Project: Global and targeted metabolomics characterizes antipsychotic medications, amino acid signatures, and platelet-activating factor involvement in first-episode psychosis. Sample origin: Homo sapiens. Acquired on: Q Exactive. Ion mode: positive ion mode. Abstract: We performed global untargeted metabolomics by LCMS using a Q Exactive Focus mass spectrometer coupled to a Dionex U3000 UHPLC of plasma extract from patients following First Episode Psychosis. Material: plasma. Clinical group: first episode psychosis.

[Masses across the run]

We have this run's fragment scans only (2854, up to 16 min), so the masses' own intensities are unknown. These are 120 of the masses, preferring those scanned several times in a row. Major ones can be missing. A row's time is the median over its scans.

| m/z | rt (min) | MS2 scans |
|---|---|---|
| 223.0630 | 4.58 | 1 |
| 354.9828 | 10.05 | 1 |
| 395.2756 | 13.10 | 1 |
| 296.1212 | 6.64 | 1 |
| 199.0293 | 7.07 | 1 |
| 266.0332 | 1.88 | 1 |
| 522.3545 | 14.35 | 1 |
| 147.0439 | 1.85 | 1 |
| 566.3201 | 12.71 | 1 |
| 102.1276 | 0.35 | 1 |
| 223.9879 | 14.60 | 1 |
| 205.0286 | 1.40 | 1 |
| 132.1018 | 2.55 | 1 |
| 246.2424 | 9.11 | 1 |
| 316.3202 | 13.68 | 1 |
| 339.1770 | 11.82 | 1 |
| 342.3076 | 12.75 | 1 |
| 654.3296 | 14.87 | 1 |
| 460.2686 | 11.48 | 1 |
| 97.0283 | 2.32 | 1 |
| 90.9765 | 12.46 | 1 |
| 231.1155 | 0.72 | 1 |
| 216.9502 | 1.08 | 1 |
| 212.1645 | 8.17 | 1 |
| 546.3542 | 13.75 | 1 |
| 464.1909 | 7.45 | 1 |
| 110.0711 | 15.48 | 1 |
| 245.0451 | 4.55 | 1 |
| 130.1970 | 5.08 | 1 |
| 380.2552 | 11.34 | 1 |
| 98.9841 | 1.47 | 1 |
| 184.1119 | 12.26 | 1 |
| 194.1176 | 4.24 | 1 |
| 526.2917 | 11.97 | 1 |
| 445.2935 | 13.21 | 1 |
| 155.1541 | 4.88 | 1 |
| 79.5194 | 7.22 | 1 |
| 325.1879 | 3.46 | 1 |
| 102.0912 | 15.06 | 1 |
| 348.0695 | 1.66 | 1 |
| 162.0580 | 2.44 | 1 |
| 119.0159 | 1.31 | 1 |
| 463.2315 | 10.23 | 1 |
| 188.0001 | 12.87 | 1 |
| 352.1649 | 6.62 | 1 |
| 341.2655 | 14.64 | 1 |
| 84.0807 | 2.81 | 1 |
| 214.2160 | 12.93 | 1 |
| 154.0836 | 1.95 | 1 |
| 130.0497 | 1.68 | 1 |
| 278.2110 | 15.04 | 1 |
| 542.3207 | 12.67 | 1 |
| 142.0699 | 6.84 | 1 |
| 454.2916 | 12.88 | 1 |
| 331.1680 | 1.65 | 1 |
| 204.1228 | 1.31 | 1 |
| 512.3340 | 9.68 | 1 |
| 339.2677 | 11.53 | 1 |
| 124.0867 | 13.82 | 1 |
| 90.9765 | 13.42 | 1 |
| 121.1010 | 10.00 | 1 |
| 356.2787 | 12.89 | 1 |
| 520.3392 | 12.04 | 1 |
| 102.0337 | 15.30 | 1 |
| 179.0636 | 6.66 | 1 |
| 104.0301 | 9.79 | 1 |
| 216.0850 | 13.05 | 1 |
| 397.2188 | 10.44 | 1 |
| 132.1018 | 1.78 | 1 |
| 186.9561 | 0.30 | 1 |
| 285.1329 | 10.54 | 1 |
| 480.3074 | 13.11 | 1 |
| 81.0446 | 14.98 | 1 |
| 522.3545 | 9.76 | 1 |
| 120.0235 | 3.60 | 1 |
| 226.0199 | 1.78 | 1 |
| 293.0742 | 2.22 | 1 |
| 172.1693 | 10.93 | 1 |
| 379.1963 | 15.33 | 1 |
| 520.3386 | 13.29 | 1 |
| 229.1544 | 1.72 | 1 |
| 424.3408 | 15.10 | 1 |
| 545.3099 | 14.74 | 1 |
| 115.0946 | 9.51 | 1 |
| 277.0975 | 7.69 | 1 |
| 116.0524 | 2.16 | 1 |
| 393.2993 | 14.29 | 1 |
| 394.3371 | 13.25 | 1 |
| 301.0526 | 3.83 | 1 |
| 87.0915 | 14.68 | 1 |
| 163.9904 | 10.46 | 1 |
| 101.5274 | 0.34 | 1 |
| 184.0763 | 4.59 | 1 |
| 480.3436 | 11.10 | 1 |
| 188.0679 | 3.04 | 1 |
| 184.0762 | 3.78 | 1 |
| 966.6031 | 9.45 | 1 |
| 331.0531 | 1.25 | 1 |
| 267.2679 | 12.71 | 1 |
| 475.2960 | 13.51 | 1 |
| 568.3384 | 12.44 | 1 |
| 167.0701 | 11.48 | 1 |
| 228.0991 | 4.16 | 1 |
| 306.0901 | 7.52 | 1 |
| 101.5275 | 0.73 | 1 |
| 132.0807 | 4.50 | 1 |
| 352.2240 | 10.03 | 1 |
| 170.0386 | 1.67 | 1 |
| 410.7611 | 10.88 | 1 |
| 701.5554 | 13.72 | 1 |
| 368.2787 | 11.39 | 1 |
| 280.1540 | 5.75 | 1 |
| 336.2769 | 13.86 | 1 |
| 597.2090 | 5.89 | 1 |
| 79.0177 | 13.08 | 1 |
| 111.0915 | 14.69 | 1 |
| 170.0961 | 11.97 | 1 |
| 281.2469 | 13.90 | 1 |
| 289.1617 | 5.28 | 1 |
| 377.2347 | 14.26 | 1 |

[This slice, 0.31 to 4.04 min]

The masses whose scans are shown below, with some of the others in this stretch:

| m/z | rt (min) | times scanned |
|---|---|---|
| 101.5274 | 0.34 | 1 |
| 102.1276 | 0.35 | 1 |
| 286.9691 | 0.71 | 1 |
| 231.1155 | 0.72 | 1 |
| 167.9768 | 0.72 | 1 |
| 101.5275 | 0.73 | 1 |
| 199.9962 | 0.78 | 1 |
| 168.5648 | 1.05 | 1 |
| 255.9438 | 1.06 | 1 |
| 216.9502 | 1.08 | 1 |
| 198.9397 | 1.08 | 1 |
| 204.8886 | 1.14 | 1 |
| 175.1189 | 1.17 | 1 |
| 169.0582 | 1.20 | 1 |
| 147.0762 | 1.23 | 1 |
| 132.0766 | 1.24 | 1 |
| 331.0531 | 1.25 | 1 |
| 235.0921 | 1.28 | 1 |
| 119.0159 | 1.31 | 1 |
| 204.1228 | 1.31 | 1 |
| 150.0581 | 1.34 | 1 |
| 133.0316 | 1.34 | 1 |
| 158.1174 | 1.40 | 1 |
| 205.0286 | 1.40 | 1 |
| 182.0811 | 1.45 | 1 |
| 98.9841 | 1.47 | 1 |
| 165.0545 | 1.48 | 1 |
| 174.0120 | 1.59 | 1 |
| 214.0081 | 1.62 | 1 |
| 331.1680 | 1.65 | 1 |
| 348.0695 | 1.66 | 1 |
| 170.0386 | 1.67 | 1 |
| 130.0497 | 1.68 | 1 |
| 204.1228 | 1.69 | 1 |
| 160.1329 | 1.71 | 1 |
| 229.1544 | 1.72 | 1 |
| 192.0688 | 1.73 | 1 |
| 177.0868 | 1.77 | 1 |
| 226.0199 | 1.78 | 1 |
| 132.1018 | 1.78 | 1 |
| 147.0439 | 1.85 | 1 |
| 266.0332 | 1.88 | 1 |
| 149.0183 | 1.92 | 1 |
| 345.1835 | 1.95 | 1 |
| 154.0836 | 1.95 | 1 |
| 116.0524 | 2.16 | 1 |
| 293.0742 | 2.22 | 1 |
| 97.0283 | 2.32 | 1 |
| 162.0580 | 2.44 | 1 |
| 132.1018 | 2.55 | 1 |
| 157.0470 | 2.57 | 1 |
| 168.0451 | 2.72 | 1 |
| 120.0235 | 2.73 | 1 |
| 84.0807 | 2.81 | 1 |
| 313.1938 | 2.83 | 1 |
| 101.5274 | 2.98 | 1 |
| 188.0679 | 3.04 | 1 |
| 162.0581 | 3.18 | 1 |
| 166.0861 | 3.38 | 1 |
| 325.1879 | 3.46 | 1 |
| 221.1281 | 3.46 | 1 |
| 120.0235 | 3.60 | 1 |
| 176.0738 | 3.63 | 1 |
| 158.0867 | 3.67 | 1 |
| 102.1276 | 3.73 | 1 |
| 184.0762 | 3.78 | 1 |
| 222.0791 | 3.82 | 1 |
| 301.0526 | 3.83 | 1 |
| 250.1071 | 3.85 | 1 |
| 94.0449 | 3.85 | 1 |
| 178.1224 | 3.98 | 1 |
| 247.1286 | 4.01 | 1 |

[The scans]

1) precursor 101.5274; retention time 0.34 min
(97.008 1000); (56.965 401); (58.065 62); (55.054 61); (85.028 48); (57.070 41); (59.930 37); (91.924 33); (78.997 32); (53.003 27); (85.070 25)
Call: No confident match or formula.

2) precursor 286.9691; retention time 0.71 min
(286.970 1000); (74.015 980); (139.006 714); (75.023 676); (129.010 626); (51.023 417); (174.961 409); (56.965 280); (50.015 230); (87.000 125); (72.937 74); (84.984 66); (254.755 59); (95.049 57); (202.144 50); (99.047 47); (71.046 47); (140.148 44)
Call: [M+H]+ of C12H8Cl2O2S; best candidate, uncertain: 4,4'-Dichlorodiphenyl sulfone, O=S(=O)(c1ccc(Cl)cc1)c1ccc(Cl)cc1. (p = 0.57).
Peaks:
- 50.015 = C4H2+•
- 51.023 = C4H3+
- 84.984 = C4H2Cl+
- 87.000 = C4H4Cl+
- 95.049 = C6H7O+
- 129.010 = C6H6ClO+
- 174.961 = C6H4ClO2S+
- 286.970 = C12H9Cl2O2S+ precursor
Chance of each structure for C12H8Cl2O2S [M+H]+:
- 4,4'-Dichlorodiphenyl sulfone, O=S(=O)(c1ccc(Cl)cc1)c1ccc(Cl)cc1: 0.57
- not listed: 0.43

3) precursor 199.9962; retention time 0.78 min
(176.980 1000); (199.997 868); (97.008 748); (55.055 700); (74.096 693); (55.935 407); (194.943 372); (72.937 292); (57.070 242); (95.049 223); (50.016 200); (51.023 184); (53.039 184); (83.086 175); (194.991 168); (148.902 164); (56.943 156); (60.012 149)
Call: Unknown.

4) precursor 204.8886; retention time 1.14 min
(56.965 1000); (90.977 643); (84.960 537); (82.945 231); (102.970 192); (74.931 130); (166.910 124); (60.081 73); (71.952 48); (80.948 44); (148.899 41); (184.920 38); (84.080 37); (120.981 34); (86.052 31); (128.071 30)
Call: Likely inorganic or metal-containing ion. (p = 0.80)

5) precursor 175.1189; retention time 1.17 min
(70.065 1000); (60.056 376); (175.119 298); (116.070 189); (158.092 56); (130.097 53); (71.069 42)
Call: Arginine, C6H14N4O2, [M+H]+, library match (level 2). SMILES C(CCN=C(N)N)C(N)C(=O)O.
Peaks:
- 70.065 = C4H8N+
- 116.070 = C5H10NO2+ (piece *CCCC(N)C(=O)O)
- 130.097 = C5H12N3O+ (CH3NO lost)
- 158.092 = C6H12N3O2+ (NH3 lost)
- 175.119 = C6H15N4O2+ precursor

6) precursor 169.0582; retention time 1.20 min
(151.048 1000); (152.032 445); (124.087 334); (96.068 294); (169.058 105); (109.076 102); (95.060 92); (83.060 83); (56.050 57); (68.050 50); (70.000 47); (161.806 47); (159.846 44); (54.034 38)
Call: [M+Na]+ of C5H10N2O3: Glutamine, NC(=O)CCC(N)C(=O)O. (p = 0.90). Class: Carboxylic acids and derivatives.
Peaks:
- 56.050 = C3H6N+
- 68.050 = C4H6N+
- 83.060 = C4H7N2+ (CH3NaO3 lost)
- 95.060 = C5H7N2+
- 151.048 = C5H8N2NaO2+ (H2O lost)
- 152.032 = C5H7NNaO3+ (NH3 lost)
- 169.058 = C5H10N2NaO3+ precursor
Chance of each structure for C5H10N2O3 [M+Na]+:
- Glutamine, NC(=O)CCC(N)C(=O)O: 0.90
- not listed: 0.10

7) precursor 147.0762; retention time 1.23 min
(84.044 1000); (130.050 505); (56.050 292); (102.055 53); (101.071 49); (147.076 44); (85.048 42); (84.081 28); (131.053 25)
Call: Comes out with scan 6, and the two masses fit one molecule, C5H10N2O3, as [M+Na]+ there and [M+H]+ here. [M+H]+ of C5H10N2O3: Glutamine, NC(=O)CCC(N)C(=O)O. (p = 0.92). Class: Carboxylic acids and derivatives.
Peaks:
- 56.050 = C3H6N+ (C2H5NO3 lost)
- 84.044 = C4H6NO+ (CH5NO2 lost)
- 101.071 = C4H9N2O+ (CH2O2 lost)
- 102.055 = C4H8NO2+ (CH3NO lost)
- 130.050 = C5H8NO3+ (NH3 lost)
- 147.076 = C5H11N2O3+ precursor
Chance of each structure for C5H10N2O3 [M+H]+:
- Glutamine, NC(=O)CCC(N)C(=O)O: 0.92
- not listed: 0.08

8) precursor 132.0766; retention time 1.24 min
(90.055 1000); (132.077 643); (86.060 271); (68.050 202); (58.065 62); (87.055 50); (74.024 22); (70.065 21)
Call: Putatively Creatine (C4H9N3O2, [M+H]+): CN(CC(=O)O)C(=N)N.
Peaks:
- 58.065 = C3H8N+ (CH2N2O2 lost)
- 87.055 = C3H7N2O+ (CH3NO lost)
- 90.055 = C3H8NO2+ (CH2N2 lost)
- 132.077 = C4H10N3O2+ precursor

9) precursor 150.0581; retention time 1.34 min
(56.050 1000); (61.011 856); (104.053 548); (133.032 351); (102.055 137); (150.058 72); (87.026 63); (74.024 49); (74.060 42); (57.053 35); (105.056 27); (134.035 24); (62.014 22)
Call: Putatively Methionine (C5H11NO2S, [M+H]+): CSCCC(N)C(=O)O. Class: Organic acids and derivatives > Carboxylic acids and derivatives.
Peaks:
- 56.050 = C3H6N+ (C2H6O2S lost)
- 61.011 = C2H5S+ (C3H7NO2 lost)
- 74.024 = C2H4NO2+ (C3H8S lost)
- 74.060 = C3H8NO+ (C2H4OS lost)
- 87.026 = C4H7S+ (CH5NO2 lost)
- 102.055 = C4H8NO2+ (CH4S lost)
- 104.053 = C4H10NS+ (CH2O2 lost)
- 133.032 = C5H9O2S+ (NH3 lost)
- 150.058 = C5H12NO2S+ precursor

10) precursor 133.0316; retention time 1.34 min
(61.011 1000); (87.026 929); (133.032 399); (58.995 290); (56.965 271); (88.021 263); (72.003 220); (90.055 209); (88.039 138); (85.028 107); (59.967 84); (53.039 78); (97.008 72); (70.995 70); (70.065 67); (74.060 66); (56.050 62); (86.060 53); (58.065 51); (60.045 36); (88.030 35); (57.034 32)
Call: Elutes with scan 9, and the two masses fit one molecule, C5H11NO2S, as [M+H]+ there and [M+H-NH3]+ here. So this ion is probably C5H9O2S+.
Peaks:
- 53.039 = C4H5+ (CH4O2S lost)
- 58.995 = C2H3S+ (C3H6O2 lost)
- 61.011 = C2H5S+ (C3H4O2 lost)
- 70.995 = C3H3S+ (C2H6O2 lost)
- 85.028 = C4H5O2+ (CH4S lost)
- 87.026 = C4H7S+ (CH2O2 lost)
- 133.032 = C5H9O2S+ precursor

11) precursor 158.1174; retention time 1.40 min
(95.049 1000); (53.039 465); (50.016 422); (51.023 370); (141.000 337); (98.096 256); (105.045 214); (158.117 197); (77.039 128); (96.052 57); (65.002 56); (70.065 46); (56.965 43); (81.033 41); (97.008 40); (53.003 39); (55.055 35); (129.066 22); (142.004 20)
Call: Likely formula C8H15NO2 ([M+H]+, ion C8H16NO2+). (p = 0.70).
Peaks:
- 50.016 = C4H2+•
- 51.023 = C4H3+
- 53.039 = C4H5+
- 65.002 = C4HO+
- 70.065 = C4H8N+ (C4H8O2 lost)
- 77.039 = C6H5+
- 81.033 = C5H5O+
- 95.049 = C6H7O+
- 98.096 = C6H12N+ (C2H4O2 lost)
- 158.117 = C8H16NO2+ precursor

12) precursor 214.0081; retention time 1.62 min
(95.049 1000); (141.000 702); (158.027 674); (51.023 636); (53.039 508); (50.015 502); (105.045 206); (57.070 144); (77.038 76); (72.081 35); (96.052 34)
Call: Ranked ion formulas (unconfirmed): C8H9NO2PS+ 0.22.

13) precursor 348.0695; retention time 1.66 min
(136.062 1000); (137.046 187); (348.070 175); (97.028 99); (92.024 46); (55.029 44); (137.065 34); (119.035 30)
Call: Putatively adenosine 5'-monophosphate (C10H14N5O7P, [M+H]+): Nc1ncnc2c1ncn2C1OC(COP(=O)(O)O)C(O)C1O Could also be 3'-AMP (Nc1ncnc2c1ncn2C1OC(CO)C(OP(=O)(O)O)C1O). Compound class: Purine nucleotides.
Peaks:
- 92.024 = C4H2N3+
- 97.028 = C5H5O2+
- 119.035 = C5H3N4+
- 136.062 = C5H6N5+
- 137.046 = C5H5N4O+
- 348.070 = C10H15N5O7P+ precursor

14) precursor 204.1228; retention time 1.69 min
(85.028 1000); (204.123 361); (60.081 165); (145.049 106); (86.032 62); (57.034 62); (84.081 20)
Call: Acetylcarnitine, C9H17NO4, [M+H]+, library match (level 2). SMILES CC(=O)OC(CC(=O)[O-])C[N+](C)(C)C. Compound class: Lipids and lipid-like molecules / Fatty Acyls.
Peaks:
- 57.034 = C3H5O+
- 60.081 = C3H10N+ protonated trimethylamine
- 84.081 = C5H10N+
- 85.028 = C4H5O2+ acylcarnitine marker
- 145.049 = C6H9O4+ (C3H9N lost)
- 204.123 = C9H18NO4+ precursor

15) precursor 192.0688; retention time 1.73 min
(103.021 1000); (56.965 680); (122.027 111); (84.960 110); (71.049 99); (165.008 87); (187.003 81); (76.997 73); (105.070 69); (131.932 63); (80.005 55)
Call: Likely formula C7H13NO3S ([M+H]+, ion C7H14NO3S+). (p = 0.93). Class: Carboxylic acids and derivatives.
Peaks:
- 71.049 = C4H7O+
- 103.021 = C4H7OS+ (C3H7NO2 lost)
- 122.027 = C3H8NO2S+ (C4H6O lost)
Chance of each structure for C7H13NO3S [M+H]+:
- CC(=O)CCSCC(N)C(=O)O (in silico): 0.20
- NC(CSCC=CCO)C(=O)O (in silico): 0.03
- not listed: 0.77

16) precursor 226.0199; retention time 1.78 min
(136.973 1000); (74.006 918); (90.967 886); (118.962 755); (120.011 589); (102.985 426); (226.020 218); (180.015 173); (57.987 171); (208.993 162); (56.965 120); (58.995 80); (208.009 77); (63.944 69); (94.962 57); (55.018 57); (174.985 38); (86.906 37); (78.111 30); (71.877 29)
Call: Likely formula C6H11NO4S2 ([M+H]+, ion C6H12NO4S2+). (p = 1.00). Class: Carboxylic acids and derivatives.
Peaks:
- 55.018 = C3H3O+
- 58.995 = C2H3S+
- 74.006 = C2H4NS+
- 90.967 = C2H3S2+
- 94.962 = CH3OS2+
- 102.985 = C3H3O2S+
- 118.962 = C3H3OS2+
- 120.011 = C3H6NO2S+
- 136.973 = C3H5O2S2+ (C3H7NO2 lost)
- 180.015 = C5H10NO2S2+ (CH2O2 lost)
- 208.009 = C6H10NO3S2+ (H2O lost)
- 208.993 = C6H9O4S2+ (NH3 lost)
- 226.020 = C6H12NO4S2+ precursor
Chance of each structure for C6H11NO4S2 [M+H]+:
- 2-amino-3-(2-carboxyethyldisulfanyl)propanoic acid, NC(CSSCCC(=O)O)C(=O)O (in silico): 0.21
- 2-amino-3-(1-carboxyethyldisulfanyl)propanoic acid, CC(SSCC(N)C(=O)O)C(=O)O: 0.04
- not listed: 0.75

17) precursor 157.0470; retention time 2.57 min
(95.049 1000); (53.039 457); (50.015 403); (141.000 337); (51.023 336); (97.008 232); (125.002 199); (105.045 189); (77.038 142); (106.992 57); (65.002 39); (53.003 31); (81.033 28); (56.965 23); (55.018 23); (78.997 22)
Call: Fragments with one fitting formula: 105.045 C6H5N2+.

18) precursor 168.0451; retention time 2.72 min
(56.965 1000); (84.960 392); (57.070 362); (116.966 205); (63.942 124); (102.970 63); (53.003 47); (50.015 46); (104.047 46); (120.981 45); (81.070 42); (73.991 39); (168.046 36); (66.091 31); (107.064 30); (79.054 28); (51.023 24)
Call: Probably not a sample metabolite as such: calcium adduct ion, CaC7H12O2+. (p = 0.55)

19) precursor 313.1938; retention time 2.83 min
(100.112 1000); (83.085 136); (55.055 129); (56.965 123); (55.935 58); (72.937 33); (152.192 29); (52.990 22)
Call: Ion formula probably C16H29N2O2S+. (p = 0.63). Class: Benzene and substituted derivatives.
Peaks:
- 55.055 = C4H7+
- 83.085 = C6H11+
- 100.112 = C6H14N+

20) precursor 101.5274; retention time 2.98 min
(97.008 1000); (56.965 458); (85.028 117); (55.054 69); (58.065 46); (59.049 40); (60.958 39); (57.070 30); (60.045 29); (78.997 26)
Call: No annotation.

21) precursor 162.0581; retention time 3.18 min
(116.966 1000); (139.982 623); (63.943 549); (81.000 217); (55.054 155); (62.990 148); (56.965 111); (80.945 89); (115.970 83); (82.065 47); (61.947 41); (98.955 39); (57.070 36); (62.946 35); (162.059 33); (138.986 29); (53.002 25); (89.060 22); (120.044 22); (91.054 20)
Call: Composition C6H12NO2S+; not identified further. Some main peaks are unassigned, so the spectrum may be mixed.

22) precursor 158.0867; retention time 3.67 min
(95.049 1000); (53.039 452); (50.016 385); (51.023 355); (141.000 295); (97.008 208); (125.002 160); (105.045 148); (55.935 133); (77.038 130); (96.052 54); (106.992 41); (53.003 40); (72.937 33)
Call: Not annotated.

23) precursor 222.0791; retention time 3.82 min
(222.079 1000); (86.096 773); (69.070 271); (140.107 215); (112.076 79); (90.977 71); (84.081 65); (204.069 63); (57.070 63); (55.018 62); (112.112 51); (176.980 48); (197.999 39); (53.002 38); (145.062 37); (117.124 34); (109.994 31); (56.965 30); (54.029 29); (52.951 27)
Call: Likely formula C8H15NO4S ([M+H]+, ion C8H16NO4S+). (p = 0.95).
Peaks:
- 53.002 = C3HO+
- 55.018 = C3H3O+
- 57.070 = C4H9+
- 69.070 = C5H9+
- 84.081 = C5H10N+
- 86.096 = C5H12N+
- 112.076 = C6H10NO+
- 112.112 = C7H14N+
- 140.107 = C8H14NO+ (H2O3S lost)
- 204.069 = C8H14NO3S+ (H2O lost)
- 222.079 = C8H16NO4S+ precursor
Chance of each structure for C8H15NO4S [M+H]+:
- O=C(CCS(=O)(=O)O)N1CCCCC1 (in silico): 0.18
- not listed: 0.82

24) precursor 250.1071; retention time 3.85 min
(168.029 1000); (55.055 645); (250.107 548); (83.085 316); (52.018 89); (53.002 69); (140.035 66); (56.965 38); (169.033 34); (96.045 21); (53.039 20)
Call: Ion formula probably C13H16NO4+. (p = 0.59).
Peaks:
- 52.018 = C3H2N+
- 53.002 = C3HO+
- 55.055 = C4H7+
- 83.085 = C6H11+
- 140.035 = C6H6NO3+
- 168.029 = C7H6NO4+ (C6H10 lost)
- 250.107 = C13H16NO4+ precursor

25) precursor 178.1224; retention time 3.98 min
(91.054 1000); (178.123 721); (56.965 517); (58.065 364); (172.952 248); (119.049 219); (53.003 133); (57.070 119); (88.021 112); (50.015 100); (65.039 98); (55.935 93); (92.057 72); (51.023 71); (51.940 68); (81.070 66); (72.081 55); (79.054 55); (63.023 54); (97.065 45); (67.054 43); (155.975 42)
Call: Composition C11H16NO+; not identified further. (p = 0.93).
Peaks:
- 50.015 = C4H2+•
- 51.023 = C4H3+
- 53.003 = C3HO+
- 57.070 = C4H9+
- 58.065 = C3H8N+
- 63.023 = C5H3+
- 65.039 = C5H5+
- 67.054 = C5H7+
- 72.081 = C4H10N+
- 79.054 = C6H7+ (C5H9NO lost)
- 81.070 = C6H9+ (C5H7NO lost)
- 91.054 = C7H7+ (C4H9NO lost)
- 97.065 = C6H9O+ (C5H7N lost)
- 119.049 = C8H7O+ (C3H9N lost)
- 178.123 = C11H16NO+ precursor

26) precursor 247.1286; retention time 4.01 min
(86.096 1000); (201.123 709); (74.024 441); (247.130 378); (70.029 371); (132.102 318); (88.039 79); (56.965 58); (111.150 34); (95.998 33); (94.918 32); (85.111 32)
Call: Likely formula C10H18N2O5 ([M+H]+, ion C10H19N2O5+). (p = 0.99).
Peaks:
- 70.029 = C3H4NO+
- 74.024 = C2H4NO2+
- 86.096 = C5H12N+
- 88.039 = C3H6NO2+
- 132.102 = C6H14NO2+
- 201.123 = C9H17N2O3+ (CH2O2 lost)
- 247.130 = C10H19N2O5+ precursor
Chance of each structure for C10H18N2O5 [M+H]+:
- beta-Aspartylleucine, CC(C)CC(NC(=O)CC(N)C(=O)O)C(=O)O: 0.43
- Asp-Ile, CCC(C)C(NC(=O)C(N)CC(=O)O)C(=O)O: 0.03
- not listed: 0.54

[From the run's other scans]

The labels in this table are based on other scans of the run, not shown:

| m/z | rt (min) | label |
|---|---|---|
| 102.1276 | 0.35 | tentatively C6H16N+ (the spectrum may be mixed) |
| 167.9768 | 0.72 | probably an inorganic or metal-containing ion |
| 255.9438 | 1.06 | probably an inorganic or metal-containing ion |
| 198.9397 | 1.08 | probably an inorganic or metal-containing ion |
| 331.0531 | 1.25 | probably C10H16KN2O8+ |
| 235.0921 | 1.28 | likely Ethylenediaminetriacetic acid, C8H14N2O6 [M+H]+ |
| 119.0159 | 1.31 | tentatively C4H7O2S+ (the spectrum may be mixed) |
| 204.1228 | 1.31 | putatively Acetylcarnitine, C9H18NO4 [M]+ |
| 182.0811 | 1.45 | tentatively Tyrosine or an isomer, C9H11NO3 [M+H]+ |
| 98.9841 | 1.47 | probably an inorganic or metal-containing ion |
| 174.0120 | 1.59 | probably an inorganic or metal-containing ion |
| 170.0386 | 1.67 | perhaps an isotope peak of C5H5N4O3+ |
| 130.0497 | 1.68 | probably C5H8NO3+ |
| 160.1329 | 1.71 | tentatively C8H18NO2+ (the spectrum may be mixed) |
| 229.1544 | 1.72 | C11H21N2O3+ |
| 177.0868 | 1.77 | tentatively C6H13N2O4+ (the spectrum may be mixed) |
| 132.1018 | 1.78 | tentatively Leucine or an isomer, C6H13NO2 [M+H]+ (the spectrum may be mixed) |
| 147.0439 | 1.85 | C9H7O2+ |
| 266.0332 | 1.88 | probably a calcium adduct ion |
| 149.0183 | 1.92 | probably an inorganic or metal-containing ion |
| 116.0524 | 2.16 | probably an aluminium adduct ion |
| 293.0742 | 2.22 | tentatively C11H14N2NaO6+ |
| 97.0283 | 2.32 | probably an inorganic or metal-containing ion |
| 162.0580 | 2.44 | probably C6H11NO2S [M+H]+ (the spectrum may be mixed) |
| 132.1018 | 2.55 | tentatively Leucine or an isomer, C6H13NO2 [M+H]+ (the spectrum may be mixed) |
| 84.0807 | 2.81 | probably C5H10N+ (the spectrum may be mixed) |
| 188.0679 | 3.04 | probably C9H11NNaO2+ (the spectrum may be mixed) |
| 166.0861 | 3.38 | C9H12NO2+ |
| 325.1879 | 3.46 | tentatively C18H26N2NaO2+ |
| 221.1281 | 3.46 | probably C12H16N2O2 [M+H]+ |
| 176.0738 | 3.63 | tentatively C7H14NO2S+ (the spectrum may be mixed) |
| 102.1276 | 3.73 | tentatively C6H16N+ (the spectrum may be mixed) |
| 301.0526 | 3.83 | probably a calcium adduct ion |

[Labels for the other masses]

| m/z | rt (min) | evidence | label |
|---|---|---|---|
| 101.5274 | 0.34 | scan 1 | unlabelled |
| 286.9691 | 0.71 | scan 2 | tentatively 4,4'-Dichlorodiphenyl sulfone, C12H8Cl2O2S [M+H]+ |
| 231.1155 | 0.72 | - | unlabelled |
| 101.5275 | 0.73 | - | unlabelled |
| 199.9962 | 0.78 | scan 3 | unlabelled |
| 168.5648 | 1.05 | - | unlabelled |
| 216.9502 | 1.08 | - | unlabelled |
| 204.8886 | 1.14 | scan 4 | probably an inorganic or metal-containing ion |
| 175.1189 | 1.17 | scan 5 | putatively Arginine, C6H14N4O2 [M+H]+ |
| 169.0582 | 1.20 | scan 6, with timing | probably [M+Na]+ of the molecule that gives 147.0762 (Glutamine) |
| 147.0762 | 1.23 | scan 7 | Glutamine, C5H10N2O3 [M+H]+ |
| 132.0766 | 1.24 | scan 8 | putatively Creatine, C4H9N3O2 [M+H]+ |
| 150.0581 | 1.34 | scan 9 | putatively Methionine, C5H11NO2S [M+H]+ |
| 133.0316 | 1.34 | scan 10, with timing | probably [M+H-NH3]+ of the molecule that gives 150.0581 (putatively Methionine) |
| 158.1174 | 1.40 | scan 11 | probably C8H15NO2 [M+H]+ |
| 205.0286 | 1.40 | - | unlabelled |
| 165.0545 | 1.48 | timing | probably [M+H-NH3]+ of the molecule that gives 182.0811 (tentatively Tyrosine or an isomer) |
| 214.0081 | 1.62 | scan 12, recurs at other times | unlabelled (perhaps background, or a peak's tail) |
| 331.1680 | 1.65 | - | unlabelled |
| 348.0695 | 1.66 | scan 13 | putatively adenosine 5'-monophosphate or an isomer, C10H14N5O7P [M+H]+ |
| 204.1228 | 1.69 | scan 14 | putatively Acetylcarnitine, C9H17NO4 [M+H]+ |
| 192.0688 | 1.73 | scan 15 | probably C7H13NO3S [M+H]+ |
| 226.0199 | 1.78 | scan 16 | probably C6H11NO4S2 [M+H]+ |
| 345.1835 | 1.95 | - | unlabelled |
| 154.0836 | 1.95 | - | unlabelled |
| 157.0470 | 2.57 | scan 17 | unlabelled |
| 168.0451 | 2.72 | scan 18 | probably a calcium adduct ion |
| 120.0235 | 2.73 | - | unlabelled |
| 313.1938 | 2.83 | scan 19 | tentatively C16H29N2O2S+ |
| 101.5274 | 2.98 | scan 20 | unlabelled |
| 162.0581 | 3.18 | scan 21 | probably C6H12NO2S+ (the spectrum may be mixed) |
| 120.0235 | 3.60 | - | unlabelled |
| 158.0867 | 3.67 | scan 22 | unlabelled |
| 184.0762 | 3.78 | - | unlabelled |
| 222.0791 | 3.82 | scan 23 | probably C8H15NO4S [M+H]+ |
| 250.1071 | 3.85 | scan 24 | tentatively C13H16NO4+ |
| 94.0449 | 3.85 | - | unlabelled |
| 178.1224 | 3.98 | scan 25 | C11H16NO+ |
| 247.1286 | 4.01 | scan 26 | probably C10H18N2O5 [M+H]+ |

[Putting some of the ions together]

- At 1.23 min, 2 masses probably come from one molecule, Glutamine (C5H10N2O3): 147.0762 [M+H]+ and 169.0582 [M+Na]+.
- At 1.34 min, 2 masses probably come from one molecule, putatively Methionine (C5H11NO2S): 150.0581 [M+H]+ and 133.0316 [M+H-NH3]+.
- At 1.45 min, 2 masses probably come from one molecule, tentatively Tyrosine or an isomer (C9H11NO3): 182.0811 [M+H]+ and 165.0545 [M+H-NH3]+.